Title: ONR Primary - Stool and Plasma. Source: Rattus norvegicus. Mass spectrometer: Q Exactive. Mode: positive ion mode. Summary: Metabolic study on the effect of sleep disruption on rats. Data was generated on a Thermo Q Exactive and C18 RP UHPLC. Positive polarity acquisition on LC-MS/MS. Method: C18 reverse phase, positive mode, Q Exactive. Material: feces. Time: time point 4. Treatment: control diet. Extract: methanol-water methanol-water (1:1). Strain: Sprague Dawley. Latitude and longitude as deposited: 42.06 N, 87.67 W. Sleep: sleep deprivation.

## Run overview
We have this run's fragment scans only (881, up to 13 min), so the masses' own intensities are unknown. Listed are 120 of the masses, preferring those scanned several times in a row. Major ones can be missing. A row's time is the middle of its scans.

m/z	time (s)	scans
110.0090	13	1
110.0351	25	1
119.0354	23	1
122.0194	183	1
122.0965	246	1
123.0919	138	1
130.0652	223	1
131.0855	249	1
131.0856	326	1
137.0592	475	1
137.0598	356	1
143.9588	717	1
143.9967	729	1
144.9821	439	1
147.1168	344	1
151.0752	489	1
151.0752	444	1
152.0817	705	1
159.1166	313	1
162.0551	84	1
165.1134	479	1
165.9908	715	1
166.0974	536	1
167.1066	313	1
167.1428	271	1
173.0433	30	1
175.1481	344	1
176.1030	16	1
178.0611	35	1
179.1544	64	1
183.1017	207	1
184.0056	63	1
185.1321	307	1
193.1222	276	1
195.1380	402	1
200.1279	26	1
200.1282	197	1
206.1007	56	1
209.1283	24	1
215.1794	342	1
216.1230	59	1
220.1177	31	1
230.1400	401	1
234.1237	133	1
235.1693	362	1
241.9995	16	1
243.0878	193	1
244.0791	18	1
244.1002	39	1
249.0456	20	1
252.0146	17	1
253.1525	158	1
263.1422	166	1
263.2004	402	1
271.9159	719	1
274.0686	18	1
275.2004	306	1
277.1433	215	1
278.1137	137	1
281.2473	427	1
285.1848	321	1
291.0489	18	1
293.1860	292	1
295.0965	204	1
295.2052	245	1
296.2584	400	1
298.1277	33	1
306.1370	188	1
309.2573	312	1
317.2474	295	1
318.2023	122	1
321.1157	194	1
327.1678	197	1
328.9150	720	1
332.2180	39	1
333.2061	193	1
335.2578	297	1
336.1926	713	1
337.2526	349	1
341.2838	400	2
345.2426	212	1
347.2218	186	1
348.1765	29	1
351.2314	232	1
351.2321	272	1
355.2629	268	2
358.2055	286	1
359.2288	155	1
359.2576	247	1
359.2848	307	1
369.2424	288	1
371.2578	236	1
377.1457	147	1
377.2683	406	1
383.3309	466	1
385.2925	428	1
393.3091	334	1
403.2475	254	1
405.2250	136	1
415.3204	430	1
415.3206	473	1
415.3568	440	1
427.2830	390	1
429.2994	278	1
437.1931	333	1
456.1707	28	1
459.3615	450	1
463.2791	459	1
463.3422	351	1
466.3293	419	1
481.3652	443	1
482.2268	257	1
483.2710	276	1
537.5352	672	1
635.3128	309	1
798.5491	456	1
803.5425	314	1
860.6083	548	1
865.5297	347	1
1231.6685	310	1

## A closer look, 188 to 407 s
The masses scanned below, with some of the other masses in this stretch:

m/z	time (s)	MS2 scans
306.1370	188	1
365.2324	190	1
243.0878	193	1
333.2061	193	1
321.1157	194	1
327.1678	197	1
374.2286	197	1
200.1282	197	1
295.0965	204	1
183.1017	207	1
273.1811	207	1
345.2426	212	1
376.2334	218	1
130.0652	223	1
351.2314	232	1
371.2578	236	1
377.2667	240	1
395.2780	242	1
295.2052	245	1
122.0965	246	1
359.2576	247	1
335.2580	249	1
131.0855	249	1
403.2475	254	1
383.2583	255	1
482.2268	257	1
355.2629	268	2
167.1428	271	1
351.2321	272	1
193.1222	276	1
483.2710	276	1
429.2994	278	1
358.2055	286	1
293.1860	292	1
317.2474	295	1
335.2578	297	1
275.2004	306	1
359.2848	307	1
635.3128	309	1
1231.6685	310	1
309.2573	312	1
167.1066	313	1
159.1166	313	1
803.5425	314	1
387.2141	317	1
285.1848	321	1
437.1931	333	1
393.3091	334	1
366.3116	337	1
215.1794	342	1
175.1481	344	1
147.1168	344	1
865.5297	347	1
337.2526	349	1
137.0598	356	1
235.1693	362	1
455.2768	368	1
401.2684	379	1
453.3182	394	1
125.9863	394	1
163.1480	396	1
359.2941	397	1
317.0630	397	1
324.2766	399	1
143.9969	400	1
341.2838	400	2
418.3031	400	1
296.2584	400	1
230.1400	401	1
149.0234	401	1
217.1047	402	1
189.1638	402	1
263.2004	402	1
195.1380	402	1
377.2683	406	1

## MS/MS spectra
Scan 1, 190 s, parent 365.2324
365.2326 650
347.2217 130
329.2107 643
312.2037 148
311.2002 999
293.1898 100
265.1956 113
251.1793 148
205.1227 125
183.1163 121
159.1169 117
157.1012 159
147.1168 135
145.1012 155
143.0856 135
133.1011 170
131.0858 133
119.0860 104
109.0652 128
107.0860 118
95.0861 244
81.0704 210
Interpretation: Likely formula C21H32O5 ([M+H]+, ion C21H33O5+). Confidence 0.82.
Possible structures for C21H32O5 [M+H]+ (probability):
3a,11b,21-Trihydroxy-20-oxo-5b-pregnan-18-al, CC12CCC(O)CC1CCC1C2C(O)CC2(C=O)C(C(=O)CO)CCC12 (0.27)
Tetrahydrocortisone, CC12CCC(O)CC1CCC1C2C(=O)CC2(C)C1CCC2(O)C(=O)CO (0.16)
Tetrahydroaldosterone, CC12CCC(O)CC1CCC1C2C2CC3(C(O)O2)C(C(=O)CO)CCC13 (0.05)
other (0.52)
Peaks:
365.2326 C21H33O5+ (precursor)
347.2217 C21H31O4+ loss of H2O
329.2107 C21H29O3+ loss of 2 H2O
311.2002 C21H27O2+ loss of 3 H2O
293.1898 C21H25O+
265.1956 C20H25+
251.1793 C19H23+
205.1227 C13H17O2+
183.1163 C14H15+
159.1169 C12H15+
157.1012 C12H13+
147.1168 C11H15+
145.1012 C11H13+
143.0856 C11H11+
133.1011 C10H13+
131.0858 C10H11+
119.0860 C9H11+
109.0652 C7H9O+
107.0860 C8H11+
95.0861 C7H11+
81.0704 C6H9+

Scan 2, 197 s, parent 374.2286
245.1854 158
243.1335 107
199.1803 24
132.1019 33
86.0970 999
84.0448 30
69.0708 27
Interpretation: [M+H]+ of C17H31N3O6; a weak lead is CC(C)CC(NC(=O)C(CC(C)C)NC(=O)CCC(N)C(=O)O)C(=O)O or something close to it. Confidence 0.52.
Possible structures for C17H31N3O6 [M+H]+ (probability):
CC(C)CC(NC(=O)C(CC(C)C)NC(=O)CCC(N)C(=O)O)C(=O)O (0.41)
CCCCC(NC(=O)C(CC(C)C)NC(=O)CCC(N)C(=O)O)C(=O)O (0.04)
other (0.55)
Peaks:
245.1854 C12H25N2O3+
243.1335 C11H19N2O4+
86.0970 C5H12N+

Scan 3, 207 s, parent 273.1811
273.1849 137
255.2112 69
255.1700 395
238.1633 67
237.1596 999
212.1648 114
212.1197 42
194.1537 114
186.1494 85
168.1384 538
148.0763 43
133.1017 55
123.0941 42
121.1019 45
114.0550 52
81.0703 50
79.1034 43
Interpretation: Likely formula C13H24N2O4 ([M+H]+, ion C13H25N2O4+). Confidence 0.86.
Peaks:
255.1700 C13H23N2O3+ loss of H2O
237.1596 C13H21N2O2+ loss of 2 H2O
212.1648 C12H22NO2+ loss of CH3NO2
194.1537 C12H20NO+ loss of CH5NO3
186.1494 C10H20NO2+ loss of C3H5NO2
168.1384 C10H18NO+
148.0763 C9H10NO+
133.1017 C10H13+
121.1019 C9H13+
114.0550 C5H8NO2+
81.0703 C6H9+

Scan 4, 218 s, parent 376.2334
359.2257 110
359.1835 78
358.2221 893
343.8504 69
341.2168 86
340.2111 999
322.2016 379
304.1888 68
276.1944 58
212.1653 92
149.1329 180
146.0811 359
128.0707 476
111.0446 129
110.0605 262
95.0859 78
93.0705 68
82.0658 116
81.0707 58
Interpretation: Likely formula C18H33NO7 ([M+H]+, ion C18H34NO7+). Confidence 0.94.
Peaks:
358.2221 C18H32NO6+ loss of H2O
340.2111 C18H30NO5+ loss of 2 H2O
322.2016 C18H28NO4+ loss of 3 H2O
212.1653 C12H22NO2+
149.1329 C11H17+
146.0811 C6H12NO3+
128.0707 C6H10NO2+
111.0446 C6H7O2+
110.0605 C6H8NO+
95.0859 C7H11+
93.0705 C7H9+
82.0658 C5H8N+
81.0707 C6H9+

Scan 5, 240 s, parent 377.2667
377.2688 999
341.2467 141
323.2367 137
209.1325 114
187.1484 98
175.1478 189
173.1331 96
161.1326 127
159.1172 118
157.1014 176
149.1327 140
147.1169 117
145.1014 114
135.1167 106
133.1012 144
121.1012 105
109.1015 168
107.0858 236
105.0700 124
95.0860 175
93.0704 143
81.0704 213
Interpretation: Neutral losses: 2 H2O to 341.2467, 3 H2O to 323.2367. By mass alone: 173.1331 C13H17+, 161.1326 C12H17+, 159.1172 C12H15+, 157.1014 C12H13+, 149.1327 C11H17+, 147.1169 C11H15+, 145.1014 C11H13+, 135.1167 C10H15+, 133.1012 C10H13+, 121.1012 C9H13+, 109.1015 C8H13+, 107.0858 C8H11+, 105.0700 C8H9+, 95.0860 C7H11+, 93.0704 C7H9+, 81.0704 C6H9+.

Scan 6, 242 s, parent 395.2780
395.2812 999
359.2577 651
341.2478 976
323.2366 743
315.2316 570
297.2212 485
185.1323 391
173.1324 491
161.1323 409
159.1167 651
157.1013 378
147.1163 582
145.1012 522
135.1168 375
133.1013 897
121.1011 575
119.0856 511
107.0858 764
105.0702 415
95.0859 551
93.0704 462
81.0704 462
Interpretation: Best formula C23H38O5 as [M+H]+; not identified further.
Peaks:
395.2812 C23H39O5+ (precursor)
359.2577 C23H35O3+ loss of 2 H2O
341.2478 C23H33O2+ loss of 3 H2O
323.2366 C23H31O+
315.2316 C21H31O2+
297.2212 C21H29O+
185.1323 C14H17+
173.1324 C13H17+
161.1323 C12H17+
159.1167 C12H15+
157.1013 C12H13+
147.1163 C11H15+
145.1012 C11H13+
135.1168 C10H15+
133.1013 C10H13+
121.1011 C9H13+
119.0856 C9H11+
107.0858 C8H11+
105.0702 C8H9+
95.0859 C7H11+
93.0704 C7H9+
81.0704 C6H9+

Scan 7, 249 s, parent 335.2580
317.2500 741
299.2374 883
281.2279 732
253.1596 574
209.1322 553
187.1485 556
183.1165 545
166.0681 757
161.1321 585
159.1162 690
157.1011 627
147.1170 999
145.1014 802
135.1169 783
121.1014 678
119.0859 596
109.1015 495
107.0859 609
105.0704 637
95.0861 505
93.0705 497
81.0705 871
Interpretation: The ion is C21H35O3+. Confidence 1.00. Class: Steroids and steroid derivatives.
Peaks:
299.2374 C21H31O+ loss of 2 H2O
187.1485 C14H19+
183.1165 C14H15+
161.1321 C12H17+
159.1162 C12H15+
157.1011 C12H13+
147.1170 C11H15+
145.1014 C11H13+
135.1169 C10H15+
121.1014 C9H13+
119.0859 C9H11+
109.1015 C8H13+
107.0859 C8H11+
105.0704 C8H9+
95.0861 C7H11+
93.0705 C7H9+
81.0705 C6H9+

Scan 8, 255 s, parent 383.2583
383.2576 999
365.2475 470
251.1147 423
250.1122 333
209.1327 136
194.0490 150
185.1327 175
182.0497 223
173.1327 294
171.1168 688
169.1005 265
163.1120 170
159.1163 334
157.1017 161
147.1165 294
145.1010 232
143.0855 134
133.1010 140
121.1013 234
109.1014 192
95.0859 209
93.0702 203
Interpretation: The ion is C25H35O3+. Confidence 0.97.
Peaks:
383.2576 C25H35O3+ (precursor)
365.2475 C25H33O2+ loss of H2O
209.1327 C16H17+
185.1327 C14H17+
173.1327 C13H17+
171.1168 C13H15+
169.1005 C13H13+
163.1120 C11H15O+
159.1163 C12H15+
157.1017 C12H13+
147.1165 C11H15+
145.1010 C11H13+
143.0855 C11H11+
133.1010 C10H13+
121.1013 C9H13+
109.1014 C8H13+
95.0859 C7H11+
93.0702 C7H9+

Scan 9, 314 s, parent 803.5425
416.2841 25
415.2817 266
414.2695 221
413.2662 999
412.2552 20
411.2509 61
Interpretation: The ion is C48H76NaO8+. Confidence 1.00. Class: Steroids and steroid derivatives.
Peaks:
415.2817 C24H40NaO4+
413.2662 C24H38NaO4+
411.2509 C24H36NaO4+

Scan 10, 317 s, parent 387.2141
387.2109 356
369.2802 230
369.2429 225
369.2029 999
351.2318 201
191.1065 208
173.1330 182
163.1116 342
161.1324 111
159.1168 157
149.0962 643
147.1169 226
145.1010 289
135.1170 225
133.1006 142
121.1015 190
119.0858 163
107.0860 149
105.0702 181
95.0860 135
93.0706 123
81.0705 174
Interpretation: Likely formula C21H32O5 ([M+Na]+, ion C21H32NaO5+). Confidence 0.95.
Possible structures for C21H32O5 [M+Na]+ (probability):
Tetrahydrocortisone, CC12CCC(O)CC1CCC1C2C(=O)CC2(C)C1CCC2(O)C(=O)CO (0.38)
Tetrahydroaldosterone, CC12CCC(O)CC1CCC1C2C2CC3(C(O)O2)C(C(=O)CO)CCC13 (0.10)
Insignin A, CC(=O)C1COC(O)C2(O)C3CC=C4CC(O)CCC4(C)C3CCC12C (0.04)
other (0.48)
Peaks:
387.2109 C21H32NaO5+ (precursor)
369.2029 C21H30NaO4+ loss of H2O
191.1065 C12H15O2+
173.1330 C13H17+
163.1116 C11H15O+
161.1324 C12H17+
159.1168 C12H15+
149.0962 C10H13O+
147.1169 C11H15+
145.1010 C11H13+
135.1170 C10H15+
133.1006 C10H13+
121.1015 C9H13+
119.0858 C9H11+
107.0860 C8H11+
105.0702 C8H9+
95.0860 C7H11+
93.0706 C7H9+
81.0705 C6H9+

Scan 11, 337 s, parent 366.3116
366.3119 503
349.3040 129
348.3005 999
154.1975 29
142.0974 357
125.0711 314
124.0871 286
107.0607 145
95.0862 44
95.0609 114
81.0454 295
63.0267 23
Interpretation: Likely formula C21H39N3O2 ([M+H]+, ion C21H40N3O2+). Confidence 0.99.
Possible structures for C21H39N3O2 [M+H]+ (probability):
CCCCCCCCCCCCCCC(=O)NC(CO)Cc1cnc[nH]1 (in silico) (0.17)
other (0.83)
Peaks:
366.3119 C21H40N3O2+ (precursor)
348.3005 C21H38N3O+ loss of H2O
142.0974 C6H12N3O+
125.0711 C6H9N2O+
124.0871 C6H10N3+
107.0607 C6H7N2+
95.0862 C7H11+
95.0609 C5H7N2+
81.0454 C4H5N2+

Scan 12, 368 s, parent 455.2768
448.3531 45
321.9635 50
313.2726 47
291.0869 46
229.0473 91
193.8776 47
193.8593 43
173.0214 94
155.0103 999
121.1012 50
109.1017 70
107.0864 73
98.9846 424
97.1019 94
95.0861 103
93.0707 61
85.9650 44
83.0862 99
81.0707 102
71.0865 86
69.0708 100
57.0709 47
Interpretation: Likely formula C21H43O8P ([M+H]+, ion C21H44O8P+). Confidence 0.95.
Peaks:
229.0473 C6H14O7P+
173.0214 C3H10O6P+
155.0103 C3H8O5P+
121.1012 C9H13+
109.1017 C8H13+
107.0864 C8H11+
98.9846 H4O4P+
97.1019 C7H13+
95.0861 C7H11+
93.0707 C7H9+
83.0862 C6H11+
81.0707 C6H9+
71.0865 C5H11+
69.0708 C5H9+
57.0709 C4H9+

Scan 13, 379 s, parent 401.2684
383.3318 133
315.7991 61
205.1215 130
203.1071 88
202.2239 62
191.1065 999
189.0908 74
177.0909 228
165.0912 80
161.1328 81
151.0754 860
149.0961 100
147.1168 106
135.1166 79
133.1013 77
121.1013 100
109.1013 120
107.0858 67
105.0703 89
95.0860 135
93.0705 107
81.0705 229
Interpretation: Likely formula C25H36O4 ([M+H]+, ion C25H37O4+). Confidence 0.93.
Possible structures for C25H36O4 [M+H]+ (probability):
11'-carboxy-gamma-tocotrienol, CC(=CCCC1(C)CCc2cc(O)c(C)c(C)c2O1)CCC=C(C)CCC(=O)O (0.57)
other (0.43)
Peaks:
203.1071 C13H15O2+
191.1065 C12H15O2+
189.0908 C12H13O2+
177.0909 C11H13O2+
165.0912 C10H13O2+
161.1328 C12H17+
151.0754 C9H11O2+
149.0961 C10H13O+
147.1168 C11H15+
135.1166 C10H15+
133.1013 C10H13+
121.1013 C9H13+
109.1013 C8H13+
107.0858 C8H11+
105.0703 C8H9+
95.0860 C7H11+
93.0705 C7H9+
81.0705 C6H9+

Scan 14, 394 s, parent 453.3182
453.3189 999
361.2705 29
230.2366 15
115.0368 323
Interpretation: Likely formula C24H46O6 ([M+Na]+, ion C24H46NaO6+). Confidence 0.72.
Peaks:
453.3189 C24H46NaO6+ (precursor)
361.2705 C21H38NaO3+ loss of C3H8O3
115.0368 C3H8NaO3+

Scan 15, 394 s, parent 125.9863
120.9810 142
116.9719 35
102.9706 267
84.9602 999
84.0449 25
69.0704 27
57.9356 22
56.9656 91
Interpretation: Likely calcium adduct ion: CaC3H4NO2+. Confidence 0.65.

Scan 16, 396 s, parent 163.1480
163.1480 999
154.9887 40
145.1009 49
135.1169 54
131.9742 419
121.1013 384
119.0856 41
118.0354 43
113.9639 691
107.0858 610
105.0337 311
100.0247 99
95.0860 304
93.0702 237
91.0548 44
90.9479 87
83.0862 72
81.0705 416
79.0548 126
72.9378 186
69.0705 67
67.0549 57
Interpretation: The ion is C12H19+. Confidence 0.99.
Peaks:
163.1480 C12H19+ (precursor)
135.1169 C10H15+ loss of C2H4
121.1013 C9H13+ loss of C3H6
119.0856 C9H11+ loss of C3H8
107.0858 C8H11+ loss of C4H8
95.0860 C7H11+ loss of C5H8
93.0702 C7H9+ loss of C5H10
91.0548 C7H7+ loss of C5H12
83.0862 C6H11+ loss of C6H8
81.0705 C6H9+ loss of C6H10
79.0548 C6H7+ loss of C6H12
69.0705 C5H9+ loss of C7H10
67.0549 C5H7+ loss of C7H12

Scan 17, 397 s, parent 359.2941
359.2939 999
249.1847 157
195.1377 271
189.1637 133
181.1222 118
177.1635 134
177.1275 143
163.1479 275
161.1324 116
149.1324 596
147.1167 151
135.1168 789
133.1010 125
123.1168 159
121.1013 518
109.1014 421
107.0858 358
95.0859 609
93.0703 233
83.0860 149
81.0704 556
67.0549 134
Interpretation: [M+H-H2O]+ of Lithocholic acid (C24H40O3); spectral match. CC(CCC(=O)O)C1CCC2C3CCC4CC(O)CCC4(C)C3CCC12C.
Peaks:
359.2939 C24H39O2+ (precursor)
249.1847 C16H25O2+
195.1377 C12H19O2+
189.1637 C14H21+
181.1222 C11H17O2+
177.1635 C13H21+
177.1275 C12H17O+
163.1479 C12H19+
161.1324 C12H17+
149.1324 C11H17+
147.1167 C11H15+
135.1168 C10H15+
133.1010 C10H13+
123.1168 C9H15+
121.1013 C9H13+
109.1014 C8H13+
107.0858 C8H11+
95.0859 C7H11+
93.0703 C7H9+
83.0860 C6H11+
81.0704 C6H9+
67.0549 C5H7+

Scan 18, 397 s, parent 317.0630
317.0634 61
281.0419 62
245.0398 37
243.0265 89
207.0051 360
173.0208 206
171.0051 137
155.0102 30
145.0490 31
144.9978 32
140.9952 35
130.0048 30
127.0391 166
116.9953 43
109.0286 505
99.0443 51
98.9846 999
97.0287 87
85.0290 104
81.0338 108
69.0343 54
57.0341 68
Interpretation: The ion is C9H18O10P+. Confidence 1.00.
Peaks:
317.0634 C9H18O10P+ (precursor)
281.0419 C9H14O8P+ loss of 2 H2O
243.0265 C6H12O8P+ loss of C3H6O2
207.0051 C6H8O6P+
173.0208 C3H10O6P+
171.0051 C3H8O6P+
127.0391 C6H7O3+
109.0286 C6H5O2+
99.0443 C5H7O2+
98.9846 H4O4P+
97.0287 C5H5O2+
85.0290 C4H5O2+
81.0338 C5H5O+
69.0343 C4H5O+
57.0341 C3H5O+

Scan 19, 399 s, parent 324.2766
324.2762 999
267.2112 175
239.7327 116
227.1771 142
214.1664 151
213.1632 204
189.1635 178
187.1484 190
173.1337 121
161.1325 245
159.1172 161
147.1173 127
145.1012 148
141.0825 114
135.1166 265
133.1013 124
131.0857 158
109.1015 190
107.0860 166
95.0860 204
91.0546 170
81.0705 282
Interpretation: Tentative composition C24H35+. What was isolated is the M+1 isotope of that ion. Confidence 0.86.

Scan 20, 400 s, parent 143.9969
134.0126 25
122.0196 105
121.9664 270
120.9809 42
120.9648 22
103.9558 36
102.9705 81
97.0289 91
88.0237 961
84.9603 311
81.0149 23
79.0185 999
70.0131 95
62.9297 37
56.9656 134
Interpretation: By mass alone: 97.0289 C5H5O2+, 79.0185 C5H3O+.

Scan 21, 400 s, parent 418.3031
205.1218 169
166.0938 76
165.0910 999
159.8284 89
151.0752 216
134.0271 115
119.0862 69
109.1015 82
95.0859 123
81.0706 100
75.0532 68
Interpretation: Tentative composition C26H41O4+. What was isolated is the M+1 isotope of that ion. Confidence 0.78.

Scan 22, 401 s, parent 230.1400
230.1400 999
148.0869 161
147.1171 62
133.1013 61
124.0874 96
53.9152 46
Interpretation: Tentative composition C12H16N5+. Confidence 0.83.
Peaks:
230.1400 C12H16N5+ (precursor)
148.0869 C8H10N3+ loss of C4H6N2
124.0874 C6H10N3+

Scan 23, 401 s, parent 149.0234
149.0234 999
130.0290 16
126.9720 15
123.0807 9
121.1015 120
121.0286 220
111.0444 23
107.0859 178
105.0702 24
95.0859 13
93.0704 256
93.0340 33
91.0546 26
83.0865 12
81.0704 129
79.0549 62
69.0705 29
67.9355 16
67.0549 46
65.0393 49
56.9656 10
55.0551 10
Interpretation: The ion is C8H5O3+.

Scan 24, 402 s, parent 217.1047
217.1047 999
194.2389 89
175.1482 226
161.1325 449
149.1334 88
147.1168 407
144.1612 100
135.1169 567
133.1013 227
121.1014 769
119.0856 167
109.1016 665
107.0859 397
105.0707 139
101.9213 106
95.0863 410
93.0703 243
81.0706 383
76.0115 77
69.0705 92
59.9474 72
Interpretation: Ranked ion formulas (unconfirmed): C14H17S+ 0.66. Under C14H17S+: assigned ions: 147.1168 C11H15+, 135.1169 C10H15+, 133.1013 C10H13+, 121.1014 C9H13+, 119.0856 C9H11+, 109.1016 C8H13+, 107.0859 C8H11+, 105.0707 C8H9+, 95.0863 C7H11+, 93.0703 C7H9+, 81.0706 C6H9+, 69.0705 C5H9+.

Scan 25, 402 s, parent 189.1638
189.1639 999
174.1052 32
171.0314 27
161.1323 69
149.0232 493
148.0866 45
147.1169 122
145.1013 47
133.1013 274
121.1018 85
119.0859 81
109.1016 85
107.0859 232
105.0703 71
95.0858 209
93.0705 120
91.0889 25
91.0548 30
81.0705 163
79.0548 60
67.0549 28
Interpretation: The ion is C14H21+. Confidence 1.00.
Possible structures for C14H22O [M+H-H2O]+ (probability):
C=C(C)C1CCC2(C)CCC(O)C=C2C1 (0.09)
CC1(O)CCC2C=CCC3C(C21)C3(C)C (in silico) (0.03)
CC1=CC2(C=CC(C)O2)C(C(C)C)CC1 (0.03)
other (0.85)
Peaks:
189.1639 C14H21+ (precursor)
161.1323 C12H17+ loss of C2H4
147.1169 C11H15+ loss of C3H6
145.1013 C11H13+ loss of C3H8
133.1013 C10H13+ loss of C4H8
121.1018 C9H13+ loss of C5H8
119.0859 C9H11+ loss of C5H10
109.1016 C8H13+ loss of C6H8
107.0859 C8H11+ loss of C6H10
105.0703 C8H9+ loss of C6H12
95.0858 C7H11+ loss of C7H10
93.0705 C7H9+ loss of C7H12
91.0548 C7H7+ loss of C7H14
81.0705 C6H9+
79.0548 C6H7+
67.0549 C5H7+

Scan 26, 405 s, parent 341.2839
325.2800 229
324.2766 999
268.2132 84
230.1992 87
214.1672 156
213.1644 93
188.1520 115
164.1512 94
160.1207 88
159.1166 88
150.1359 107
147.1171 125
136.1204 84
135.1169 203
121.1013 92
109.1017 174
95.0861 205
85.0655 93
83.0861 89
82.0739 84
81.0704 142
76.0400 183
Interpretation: Comes out with scan 17, and together they fit one molecule, C24H40O3, as [M+H-H2O]+ there and [M+H-2H2O]+ here. The ion is then C24H37O+.

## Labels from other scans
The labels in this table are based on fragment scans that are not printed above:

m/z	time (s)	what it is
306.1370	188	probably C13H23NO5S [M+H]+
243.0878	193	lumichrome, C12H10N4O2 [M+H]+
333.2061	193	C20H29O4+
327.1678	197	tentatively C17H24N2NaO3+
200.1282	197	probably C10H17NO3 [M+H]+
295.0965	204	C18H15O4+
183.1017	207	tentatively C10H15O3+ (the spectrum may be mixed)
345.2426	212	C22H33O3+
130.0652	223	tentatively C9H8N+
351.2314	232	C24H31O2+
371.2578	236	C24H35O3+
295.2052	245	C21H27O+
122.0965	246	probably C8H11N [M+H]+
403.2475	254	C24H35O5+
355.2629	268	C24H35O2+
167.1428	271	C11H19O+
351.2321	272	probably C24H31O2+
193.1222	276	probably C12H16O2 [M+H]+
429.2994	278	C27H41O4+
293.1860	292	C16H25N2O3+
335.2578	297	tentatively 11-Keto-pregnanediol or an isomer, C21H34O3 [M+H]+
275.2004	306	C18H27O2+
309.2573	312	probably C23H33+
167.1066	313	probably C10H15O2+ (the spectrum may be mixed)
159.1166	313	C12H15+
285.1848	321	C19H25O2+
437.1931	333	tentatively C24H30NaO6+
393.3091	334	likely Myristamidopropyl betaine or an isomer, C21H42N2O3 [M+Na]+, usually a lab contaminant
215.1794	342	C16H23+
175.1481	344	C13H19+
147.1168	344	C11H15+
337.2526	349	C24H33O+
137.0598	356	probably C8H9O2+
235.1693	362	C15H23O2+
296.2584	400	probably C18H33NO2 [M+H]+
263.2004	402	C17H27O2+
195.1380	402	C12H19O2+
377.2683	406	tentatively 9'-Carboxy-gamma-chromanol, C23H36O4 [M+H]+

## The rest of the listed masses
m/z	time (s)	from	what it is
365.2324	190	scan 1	probably C21H32O5 [M+H]+
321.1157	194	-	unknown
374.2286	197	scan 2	tentatively CC(C)CC(NC(=O)C(CC(C)C)NC(=O)CCC(N)C(=O)O)C(=O)O or an isomer, C17H31N3O6 [M+H]+
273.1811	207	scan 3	probably C13H24N2O4 [M+H]+
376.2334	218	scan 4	probably C18H33NO7 [M+H]+
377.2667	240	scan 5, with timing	probably [M+H-H2O]+ of the molecule that gives 395.2780 (C23H38O5)
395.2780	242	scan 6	probably C23H38O5 [M+H]+
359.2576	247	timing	probably [M+H-2H2O]+ of the molecule that gives 395.2780 (C23H38O5)
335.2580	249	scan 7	C21H35O3+
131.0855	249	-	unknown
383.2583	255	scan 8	C25H35O3+
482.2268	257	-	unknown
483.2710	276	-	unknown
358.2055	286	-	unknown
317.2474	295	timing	probably [M+H-H2O]+ of the molecule that gives 335.2578 (tentatively 11-Keto-pregnanediol or an isomer)
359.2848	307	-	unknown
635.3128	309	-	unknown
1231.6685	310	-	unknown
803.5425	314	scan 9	C48H76NaO8+
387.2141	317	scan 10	probably C21H32O5 [M+Na]+
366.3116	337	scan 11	probably C21H39N3O2 [M+H]+
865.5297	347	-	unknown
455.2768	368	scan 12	probably C21H43O8P [M+H]+
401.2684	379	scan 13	probably C25H36O4 [M+H]+
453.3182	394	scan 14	probably C24H46O6 [M+Na]+
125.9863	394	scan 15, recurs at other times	probably a calcium adduct ion (perhaps background, or a peak's tail)
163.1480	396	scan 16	C12H19+
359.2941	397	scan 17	putatively Lithocholic acid, C24H40O3 [M+H-H2O]+
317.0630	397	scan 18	C9H18O10P+
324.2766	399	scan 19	perhaps an isotope peak of C24H35+
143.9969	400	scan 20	unknown
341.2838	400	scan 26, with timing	probably [M+H-2H2O]+ of the molecule that gives 359.2941 (putatively Lithocholic acid)
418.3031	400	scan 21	perhaps an isotope peak of C26H41O4+
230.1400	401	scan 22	tentatively C12H16N5+
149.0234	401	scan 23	probably C8H5O3+
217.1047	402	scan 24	unknown
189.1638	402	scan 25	C14H21+

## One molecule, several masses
- At 242 s, 3 masses probably come from one molecule, C23H38O5: 395.2780 [M+H]+, 377.2667 [M+H-H2O]+ and 359.2576 [M+H-2H2O]+.
- At 297 s, 2 masses probably come from one molecule, tentatively 11-Keto-pregnanediol or an isomer (C21H34O3): 335.2578 [M+H]+ and 317.2474 [M+H-H2O]+.
- At 397 s, 2 masses probably come from one molecule, putatively Lithocholic acid (C24H40O3): 359.2941 [M+H-H2O]+ and 341.2838 [M+H-2H2O]+.